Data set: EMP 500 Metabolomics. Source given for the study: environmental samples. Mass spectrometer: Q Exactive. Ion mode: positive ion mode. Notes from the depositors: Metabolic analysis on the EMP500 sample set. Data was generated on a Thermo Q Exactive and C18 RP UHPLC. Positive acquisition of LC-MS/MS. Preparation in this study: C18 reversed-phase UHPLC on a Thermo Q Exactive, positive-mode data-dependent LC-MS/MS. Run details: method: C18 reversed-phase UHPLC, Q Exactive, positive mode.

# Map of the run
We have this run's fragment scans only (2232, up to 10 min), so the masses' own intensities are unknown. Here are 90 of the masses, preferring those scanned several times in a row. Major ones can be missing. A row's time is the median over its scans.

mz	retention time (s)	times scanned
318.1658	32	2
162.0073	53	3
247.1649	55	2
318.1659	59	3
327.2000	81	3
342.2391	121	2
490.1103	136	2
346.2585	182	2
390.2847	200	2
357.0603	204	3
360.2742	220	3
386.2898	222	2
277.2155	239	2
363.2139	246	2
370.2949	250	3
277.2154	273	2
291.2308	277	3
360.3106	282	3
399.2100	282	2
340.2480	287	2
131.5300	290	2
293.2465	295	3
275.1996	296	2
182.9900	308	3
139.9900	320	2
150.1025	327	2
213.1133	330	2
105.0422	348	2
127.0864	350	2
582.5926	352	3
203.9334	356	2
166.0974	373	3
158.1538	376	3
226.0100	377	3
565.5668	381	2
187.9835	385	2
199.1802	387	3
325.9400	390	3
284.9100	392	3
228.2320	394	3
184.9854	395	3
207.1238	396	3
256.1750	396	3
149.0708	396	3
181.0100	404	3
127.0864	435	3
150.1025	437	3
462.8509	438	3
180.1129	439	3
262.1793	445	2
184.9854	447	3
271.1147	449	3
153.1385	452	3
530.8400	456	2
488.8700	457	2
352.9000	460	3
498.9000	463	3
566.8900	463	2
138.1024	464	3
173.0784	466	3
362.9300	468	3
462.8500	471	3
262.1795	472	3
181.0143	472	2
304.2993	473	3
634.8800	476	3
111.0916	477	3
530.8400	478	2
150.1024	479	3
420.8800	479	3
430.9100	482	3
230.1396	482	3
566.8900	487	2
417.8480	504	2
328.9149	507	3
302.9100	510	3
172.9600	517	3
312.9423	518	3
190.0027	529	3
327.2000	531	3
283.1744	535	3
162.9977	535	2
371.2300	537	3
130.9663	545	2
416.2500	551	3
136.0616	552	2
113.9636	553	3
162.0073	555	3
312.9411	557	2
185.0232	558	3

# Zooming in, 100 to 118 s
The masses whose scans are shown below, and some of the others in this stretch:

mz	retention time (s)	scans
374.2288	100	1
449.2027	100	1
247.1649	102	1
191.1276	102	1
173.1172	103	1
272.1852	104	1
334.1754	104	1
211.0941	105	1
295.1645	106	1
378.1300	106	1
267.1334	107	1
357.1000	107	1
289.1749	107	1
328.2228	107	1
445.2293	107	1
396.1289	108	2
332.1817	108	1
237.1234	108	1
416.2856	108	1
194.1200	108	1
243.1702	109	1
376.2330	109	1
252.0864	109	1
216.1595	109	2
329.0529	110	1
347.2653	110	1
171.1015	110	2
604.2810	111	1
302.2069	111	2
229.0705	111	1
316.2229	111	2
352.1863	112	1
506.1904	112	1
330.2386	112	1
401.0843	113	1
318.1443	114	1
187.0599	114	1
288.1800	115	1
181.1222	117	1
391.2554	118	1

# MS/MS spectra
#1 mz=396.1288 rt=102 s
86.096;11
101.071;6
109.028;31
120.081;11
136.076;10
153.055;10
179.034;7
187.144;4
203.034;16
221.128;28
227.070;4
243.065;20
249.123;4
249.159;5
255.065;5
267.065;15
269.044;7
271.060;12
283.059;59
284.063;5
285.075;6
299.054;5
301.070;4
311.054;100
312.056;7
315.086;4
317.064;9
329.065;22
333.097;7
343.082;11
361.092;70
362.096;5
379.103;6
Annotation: Best ion formula, uncertain: C18H22NO9+.
Assigned peaks:
109.028 C6H5O2+
153.055 C8H9O3+
179.034 C9H7O4+
203.034 C11H7O4+ (C7H15NO5 lost)
227.070 C14H11O3+ (C4H11NO6 lost)
243.065 C14H11O4+ (C4H11NO5 lost)
255.065 C15H11O4+
267.065 C16H11O4+
269.044 C15H9O5+
271.060 C15H11O5+
283.059 C16H11O5+
285.075 C16H13O5+
299.054 C16H11O6+
301.070 C16H13O6+
311.054 C17H11O6+
315.086 C17H15O6+
317.064 C16H13O7+
329.065 C17H13O7+
333.097 C17H17O7+ (CH5NO2 lost)
343.082 C18H15O7+ (2 H2O + NH3 lost)
361.092 C18H17O8+ (H2O + NH3 lost)
379.103 C18H19O9+ (NH3 lost)

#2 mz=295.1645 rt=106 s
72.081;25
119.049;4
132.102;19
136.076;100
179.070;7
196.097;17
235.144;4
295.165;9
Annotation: [M+H]+ of C15H22N2O4; a weak lead is COC(=O)C(Cc1ccc(O)cc1)NC(=O)C(N)C(C)C or something close to it. Class: Carboxylic acids and derivatives.
Assigned peaks:
72.081 C4H10N+
119.049 C8H7O+ (C7H16N2O3 lost)
132.102 C6H14NO2+ (C9H9NO2 lost)
136.076 C8H10NO+ (C7H13NO3 lost)
179.070 C10H11O3+ (C5H12N2O lost)
196.097 C10H14NO3+ (C5H9NO lost)
235.144 C13H19N2O2+ (C2H4O2 lost)
295.165 C15H23N2O4+ (precursor)

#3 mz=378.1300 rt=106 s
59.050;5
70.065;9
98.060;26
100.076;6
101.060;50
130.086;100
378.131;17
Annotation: Fragments with one fitting formula: 70.065 C4H8N+. Ranked ion formulas (unconfirmed): C17H20N3O7+, score 0.22. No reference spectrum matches.

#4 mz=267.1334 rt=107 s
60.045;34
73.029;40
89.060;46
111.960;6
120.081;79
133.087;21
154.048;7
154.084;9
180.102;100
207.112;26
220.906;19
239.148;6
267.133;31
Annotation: C13H19N2O4+; most likely C13H18N2O4 as [M+H]+. No structure assigned. Class: Carboxylic acids and derivatives.
Assigned peaks:
60.045 C2H6NO+
73.029 C3H5O2+ (C10H14N2O2 lost)
89.060 C4H9O2+ (C9H10N2O2 lost)
120.081 C8H10N+ (C5H9NO4 lost)
133.087 C6H13O3+ (C7H6N2O lost)
180.102 C10H14NO2+ (C3H5NO2 lost)
207.112 C11H15N2O2+ (C2H4O2 lost)
267.133 C13H19N2O4+ (precursor)
Candidates for C13H18N2O4 [M+H]+, with the chance of each:
COC(=O)C(Cc1ccccc1)NC(=O)C(N)CO (in silico) (24%)
something else (76%)

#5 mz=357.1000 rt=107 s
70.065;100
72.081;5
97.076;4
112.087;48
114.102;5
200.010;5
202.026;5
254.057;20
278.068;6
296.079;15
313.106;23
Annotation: Fragments with one fitting formula: 72.081 C4H10N+, 70.065 C4H8N+. Often a marker: 70.065 (proline immonium); isomers are possible. No confident formula. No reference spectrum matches.

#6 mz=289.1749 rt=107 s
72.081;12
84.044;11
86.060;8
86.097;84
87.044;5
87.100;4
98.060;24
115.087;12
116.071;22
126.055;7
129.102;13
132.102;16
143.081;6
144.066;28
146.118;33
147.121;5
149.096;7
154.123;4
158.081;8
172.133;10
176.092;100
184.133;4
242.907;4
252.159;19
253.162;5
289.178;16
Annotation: C13H25N2O5+; most likely C13H24N2O5 as [M+H]+. No structure assigned. Class: Carboxylic acids and derivatives.
Assigned peaks:
72.081 C4H10N+
84.044 C4H6NO+
86.060 C4H8NO+
86.097 C5H12N+
87.044 C4H7O2+
98.060 C5H8NO+ (C8H17NO4 lost)
115.087 C5H11N2O+ (C8H14O4 lost)
116.071 C5H10NO2+ (C8H15NO3 lost)
126.055 C6H8NO2+ (C7H17NO3 lost)
129.102 C6H13N2O+ (C7H12O4 lost)
132.102 C6H14NO2+ (C7H11NO3 lost)
143.081 C6H11N2O2+ (C7H14O3 lost)
144.066 C6H10NO3+ (C7H15NO2 lost)
146.118 C7H16NO2+ (C6H9NO3 lost)
149.096 C10H13O+
154.123 C9H16NO+ (C4H9NO4 lost)
158.081 C7H12NO3+ (C6H13NO2 lost)
172.133 C9H18NO2+ (C4H7NO3 lost)
176.092 C7H14NO4+ (C6H11NO lost)
184.133 C10H18NO2+ (C3H7NO3 lost)
289.178 C13H25N2O5+ (precursor)

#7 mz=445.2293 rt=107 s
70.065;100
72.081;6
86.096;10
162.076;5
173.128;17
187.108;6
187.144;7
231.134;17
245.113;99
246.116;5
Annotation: C19H33N4O8+; most likely C19H32N4O8 as [M+H]+. No structure assigned. Class: Polypeptides.
Assigned peaks:
70.065 C4H8N+
72.081 C4H10N+
86.096 C5H12N+
162.076 C6H12NO4+
173.128 C8H17N2O2+
187.108 C8H15N2O3+
187.144 C9H19N2O2+
231.134 C10H19N2O4+
245.113 C10H17N2O5+

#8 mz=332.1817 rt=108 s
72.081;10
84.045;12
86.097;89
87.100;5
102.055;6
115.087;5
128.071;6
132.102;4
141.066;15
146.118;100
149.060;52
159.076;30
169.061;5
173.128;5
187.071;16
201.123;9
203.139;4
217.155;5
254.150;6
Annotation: Best ion formula, uncertain: C14H26N3O6+.
Assigned peaks:
72.081 C4H10N+
84.045 C4H6NO+
86.097 C5H12N+
102.055 C4H8NO2+
115.087 C5H11N2O+
128.071 C6H10NO2+
132.102 C6H14NO2+
141.066 C6H9N2O2+ (C8H17NO4 lost)
146.118 C7H16NO2+ (C7H10N2O4 lost)
149.060 C9H9O2+
159.076 C6H11N2O3+ (C8H15NO3 lost)
169.061 C7H9N2O3+ (C7H17NO3 lost)
173.128 C8H17N2O2+ (C6H9NO4 lost)
187.071 C7H11N2O4+ (C7H15NO2 lost)
201.123 C9H17N2O3+ (C5H9NO3 lost)
203.139 C9H19N2O3+ (C5H7NO3 lost)
217.155 C10H21N2O3+ (C4H5NO3 lost)
254.150 C12H20N3O3+ (C2H6O3 lost)

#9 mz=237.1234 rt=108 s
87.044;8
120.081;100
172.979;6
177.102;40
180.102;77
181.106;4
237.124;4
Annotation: [M+H]+ of C12H16N2O3; probably methyl (2S)-2-[(2-aminoacetyl)amino]-3-phenylpropanoate, COC(=O)C(Cc1ccccc1)NC(=O)CN or a near isomer. Class: Carboxylic acids and derivatives.
Assigned peaks:
87.044 C4H7O2+ (C8H10N2O lost)
120.081 C8H10N+ (C4H7NO3 lost)
177.102 C10H13N2O+ (C2H4O2 lost)
180.102 C10H14NO2+ (C2H3NO lost)
237.124 C12H17N2O3+ (precursor)

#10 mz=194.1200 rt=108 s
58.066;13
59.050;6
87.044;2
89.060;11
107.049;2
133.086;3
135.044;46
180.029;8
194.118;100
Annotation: C11H16NO2+; most likely C11H15NO2 as [M+H]+. No structure assigned.
Assigned peaks:
58.066 C3H8N+ (C8H8O2 lost)
59.050 C3H7O+ (C8H9NO lost)
87.044 C4H7O2+ (C7H9N lost)
107.049 C7H7O+ (C4H9NO lost)
135.044 C8H7O2+ (C3H9N lost)
194.118 C11H16NO2+ (precursor)
Candidates for C11H15NO2 [M+H]+, with the chance of each:
Butyl 4-aminobenzoate, CCCCOC(=O)c1ccc(N)cc1 (20%)
pentyl pyridine-4-carboxylate, CCCCCOC(=O)c1ccncc1 (4%)
something else (76%)

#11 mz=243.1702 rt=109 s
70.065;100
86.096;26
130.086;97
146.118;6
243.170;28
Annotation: C12H23N2O3+; most likely C12H22N2O3 as [M+H]+. No structure assigned. Class: Carboxylic acids and derivatives.
Assigned peaks:
70.065 C4H8N+ (C8H15NO3 lost)
86.096 C5H12N+ (C7H11NO3 lost)
130.086 C6H12NO2+ (C6H11NO lost)
146.118 C7H16NO2+ (C5H7NO lost)
243.170 C12H23N2O3+ (precursor)

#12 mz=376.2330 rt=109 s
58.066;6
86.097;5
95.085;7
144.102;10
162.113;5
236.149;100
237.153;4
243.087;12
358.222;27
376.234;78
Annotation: Tentatively the lipid LDGTS 8:1;O (C18H33NO7, [M+H]+).
Assigned peaks:
58.066 C3H8N+
86.097 C5H12N+
95.085 C7H11+
144.102 C7H14NO2+
162.113 C7H16NO3+
236.149 C10H22NO5+ (C8H12O2 lost)
358.222 C18H32NO6+ (H2O lost)
376.234 C18H34NO7+ (precursor)

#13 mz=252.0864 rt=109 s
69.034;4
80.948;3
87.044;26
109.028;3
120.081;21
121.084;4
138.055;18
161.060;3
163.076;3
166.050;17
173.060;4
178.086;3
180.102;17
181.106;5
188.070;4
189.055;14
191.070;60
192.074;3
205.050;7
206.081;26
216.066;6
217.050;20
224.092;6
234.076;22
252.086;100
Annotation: C12H14NO5+; most likely C12H13NO5 as [M+H]+. No structure assigned.
Assigned peaks:
69.034 C4H5O+ (C8H9NO4 lost)
87.044 C4H7O2+ (C8H7NO3 lost)
109.028 C6H5O2+ (C6H9NO3 lost)
120.081 C8H10N+ (C4H4O5 lost)
138.055 C7H8NO2+ (C5H6O3 lost)
161.060 C10H9O2+ (C2H5NO3 lost)
163.076 C10H11O2+ (C2H3NO3 lost)
166.050 C8H8NO3+ (C4H6O2 lost)
173.060 C11H9O2+ (CH5NO3 lost)
178.086 C10H12NO2+ (C2H2O3 lost)
180.102 C10H14NO2+ (C2O3 lost)
188.070 C11H10NO2+ (CH2O2 + H2O lost)
189.055 C11H9O3+ (CH5NO2 lost)
191.070 C11H11O3+ (CH3NO2 lost)
205.050 C11H9O4+ (CH5NO lost)
206.081 C11H12NO3+ (CH2O2 lost)
216.066 C12H10NO3+ (2 H2O lost)
217.050 C12H9O4+ (H2O + NH3 lost)
224.092 C11H14NO4+ (CO lost)
234.076 C12H12NO4+ (H2O lost)
252.086 C12H14NO5+ (precursor)

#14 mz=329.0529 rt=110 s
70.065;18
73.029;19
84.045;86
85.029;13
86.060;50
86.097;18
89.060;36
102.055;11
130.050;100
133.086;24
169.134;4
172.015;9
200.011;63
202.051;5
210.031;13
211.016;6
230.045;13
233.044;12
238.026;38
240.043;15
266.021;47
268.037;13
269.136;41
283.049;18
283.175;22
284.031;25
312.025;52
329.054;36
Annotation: Best ion formula, uncertain: C13H14ClN2O6+.
Assigned peaks:
70.065 C4H8N+
73.029 C3H5O2+
84.045 C4H6NO+
85.029 C4H5O2+
86.060 C4H8NO+
89.060 C4H9O2+
102.055 C4H8NO2+
130.050 C5H8NO3+ (C8H6ClNO3 lost)
172.015 C7H7ClNO2+ (C6H7NO4 lost)
200.011 C8H7ClNO3+ (C5H7NO3 lost)
202.051 C11H8NO3+ (C2H6ClNO3 lost)
210.031 C10H9ClNO2+ (C3H5NO4 lost)
211.016 C10H8ClO3+ (C3H6N2O3 lost)
230.045 C12H8NO4+
233.044 C12H9O5+ (CH5ClN2O lost)
238.026 C11H9ClNO3+ (C2H5NO3 lost)
240.043 C11H11ClNO3+ (C2H3NO3 lost)
266.021 C12H9ClNO4+ (CH5NO2 lost)
268.037 C12H11ClNO4+ (CH3NO2 lost)
283.049 C12H12ClN2O4+ (CH2O2 lost)
284.031 C12H11ClNO5+ (CH3NO lost)
312.025 C13H11ClNO6+ (NH3 lost)
329.054 C13H14ClN2O6+ (precursor)

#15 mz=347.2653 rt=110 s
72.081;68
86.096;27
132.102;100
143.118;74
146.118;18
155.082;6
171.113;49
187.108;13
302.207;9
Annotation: Best ion formula, uncertain: C16H35N4O4+. Another ion of the same compound would help confirm this.
Assigned peaks:
72.081 C4H10N+
86.096 C5H12N+
132.102 C6H14NO2+
143.118 C7H15N2O+
146.118 C7H16NO2+
155.082 C7H11N2O2+
171.113 C8H15N2O2+ (C8H20N2O2 lost)
187.108 C8H15N2O3+ (C8H20N2O lost)
302.207 C14H28N3O4+ (C2H7N lost)

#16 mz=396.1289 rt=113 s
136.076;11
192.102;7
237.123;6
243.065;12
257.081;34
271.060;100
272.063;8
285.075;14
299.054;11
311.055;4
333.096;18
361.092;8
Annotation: Best ion formula, uncertain: C18H22NO9+.
Assigned peaks:
136.076 C8H10NO+
192.102 C11H14NO2+
243.065 C14H11O4+ (C4H11NO5 lost)
257.081 C15H13O4+ (C3H9NO5 lost)
271.060 C15H11O5+
285.075 C16H13O5+
299.054 C16H11O6+
311.055 C17H11O6+
333.096 C17H17O7+ (CH5NO2 lost)
361.092 C18H17O8+ (H2O + NH3 lost)

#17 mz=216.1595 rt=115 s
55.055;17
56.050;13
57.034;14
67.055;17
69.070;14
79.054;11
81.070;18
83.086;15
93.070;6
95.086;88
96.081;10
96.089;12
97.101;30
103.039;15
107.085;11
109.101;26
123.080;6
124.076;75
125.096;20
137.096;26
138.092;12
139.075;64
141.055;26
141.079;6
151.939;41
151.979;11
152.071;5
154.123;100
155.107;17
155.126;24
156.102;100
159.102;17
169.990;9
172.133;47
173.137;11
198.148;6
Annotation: The ion is C11H22NO3+.
Assigned peaks:
55.055 C4H7+ (C7H15NO3 lost)
56.050 C3H6N+ (C8H16O3 lost)
57.034 C3H5O+ (C8H17NO2 lost)
67.055 C5H7+ (C6H15NO3 lost)
69.070 C5H9+ (C6H13NO3 lost)
79.054 C6H7+
81.070 C6H9+ (C5H13NO3 lost)
83.086 C6H11+ (C5H11NO3 lost)
93.070 C7H9+
95.086 C7H11+ (C4H11NO3 lost)
96.081 C6H10N+ (C5H12O3 lost)
97.101 C7H13+ (C4H9NO3 lost)
103.039 C4H7O3+ (C7H15N lost)
107.085 C8H11+
109.101 C8H13+ (C3H9NO3 lost)
123.080 C8H11O+
125.096 C8H13O+ (C3H9NO2 lost)
137.096 C9H13O+
138.092 C8H12NO+
139.075 C8H11O2+
154.123 C9H16NO+ (C2H6O2 lost)
155.107 C9H15O2+ (C2H7NO lost)
156.102 C8H14NO2+ (C3H8O lost)
159.102 C8H15O3+ (C3H7N lost)
172.133 C9H18NO2+ (C2H4O lost)
198.148 C11H20NO2+ (H2O lost)

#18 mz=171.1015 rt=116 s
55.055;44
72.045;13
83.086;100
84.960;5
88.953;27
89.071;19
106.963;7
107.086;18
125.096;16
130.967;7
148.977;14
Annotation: C9H15O3+; most likely C9H14O3 as [M+H]+. No structure assigned. This scan alone may not settle the call.
Assigned peaks:
55.055 C4H7+ (C5H8O3 lost)
83.086 C6H11+ (C3H4O3 lost)
107.086 C8H11+ (CH2O2 + H2O lost)
125.096 C8H13O+ (CH2O2 lost)

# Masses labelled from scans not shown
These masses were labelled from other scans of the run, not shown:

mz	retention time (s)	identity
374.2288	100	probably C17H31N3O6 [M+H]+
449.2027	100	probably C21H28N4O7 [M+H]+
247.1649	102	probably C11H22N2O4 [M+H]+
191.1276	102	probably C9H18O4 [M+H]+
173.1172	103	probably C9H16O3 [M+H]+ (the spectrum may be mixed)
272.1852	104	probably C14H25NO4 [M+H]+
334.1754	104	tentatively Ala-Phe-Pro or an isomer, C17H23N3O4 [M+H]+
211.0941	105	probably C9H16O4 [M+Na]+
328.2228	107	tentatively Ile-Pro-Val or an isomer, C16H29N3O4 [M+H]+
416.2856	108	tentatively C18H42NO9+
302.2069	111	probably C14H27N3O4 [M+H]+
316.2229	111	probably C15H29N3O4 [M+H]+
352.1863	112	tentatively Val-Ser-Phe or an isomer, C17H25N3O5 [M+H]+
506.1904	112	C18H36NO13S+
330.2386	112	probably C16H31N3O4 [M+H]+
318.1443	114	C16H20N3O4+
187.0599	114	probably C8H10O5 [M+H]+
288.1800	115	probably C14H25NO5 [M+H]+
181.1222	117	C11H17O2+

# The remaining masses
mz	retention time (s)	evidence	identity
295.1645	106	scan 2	tentatively COC(=O)C(Cc1ccc(O)cc1)NC(=O)C(N)C(C)C or an isomer, C15H22N2O4 [M+H]+
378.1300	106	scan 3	unknown
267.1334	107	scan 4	probably C13H18N2O4 [M+H]+
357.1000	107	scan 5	unknown
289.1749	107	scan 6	probably C13H24N2O5 [M+H]+
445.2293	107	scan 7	probably C19H32N4O8 [M+H]+
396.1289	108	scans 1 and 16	tentatively C18H22NO9+
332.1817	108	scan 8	tentatively C14H26N3O6+
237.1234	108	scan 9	likely methyl (2S)-2-[(2-aminoacetyl)amino]-3-phenylpropanoate or an isomer, C12H16N2O3 [M+H]+
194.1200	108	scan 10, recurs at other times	probably C11H15NO2 [M+H]+ (perhaps background, or a peak's tail)
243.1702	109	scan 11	probably C12H22N2O3 [M+H]+
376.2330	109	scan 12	tentatively LDGTS 8:1;O, C18H33NO7 [M+H]+
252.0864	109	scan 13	probably C12H13NO5 [M+H]+
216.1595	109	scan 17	C11H22NO3+
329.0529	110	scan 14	tentatively C13H14ClN2O6+
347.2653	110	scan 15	tentatively C16H35N4O4+
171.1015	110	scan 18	probably C9H14O3 [M+H]+
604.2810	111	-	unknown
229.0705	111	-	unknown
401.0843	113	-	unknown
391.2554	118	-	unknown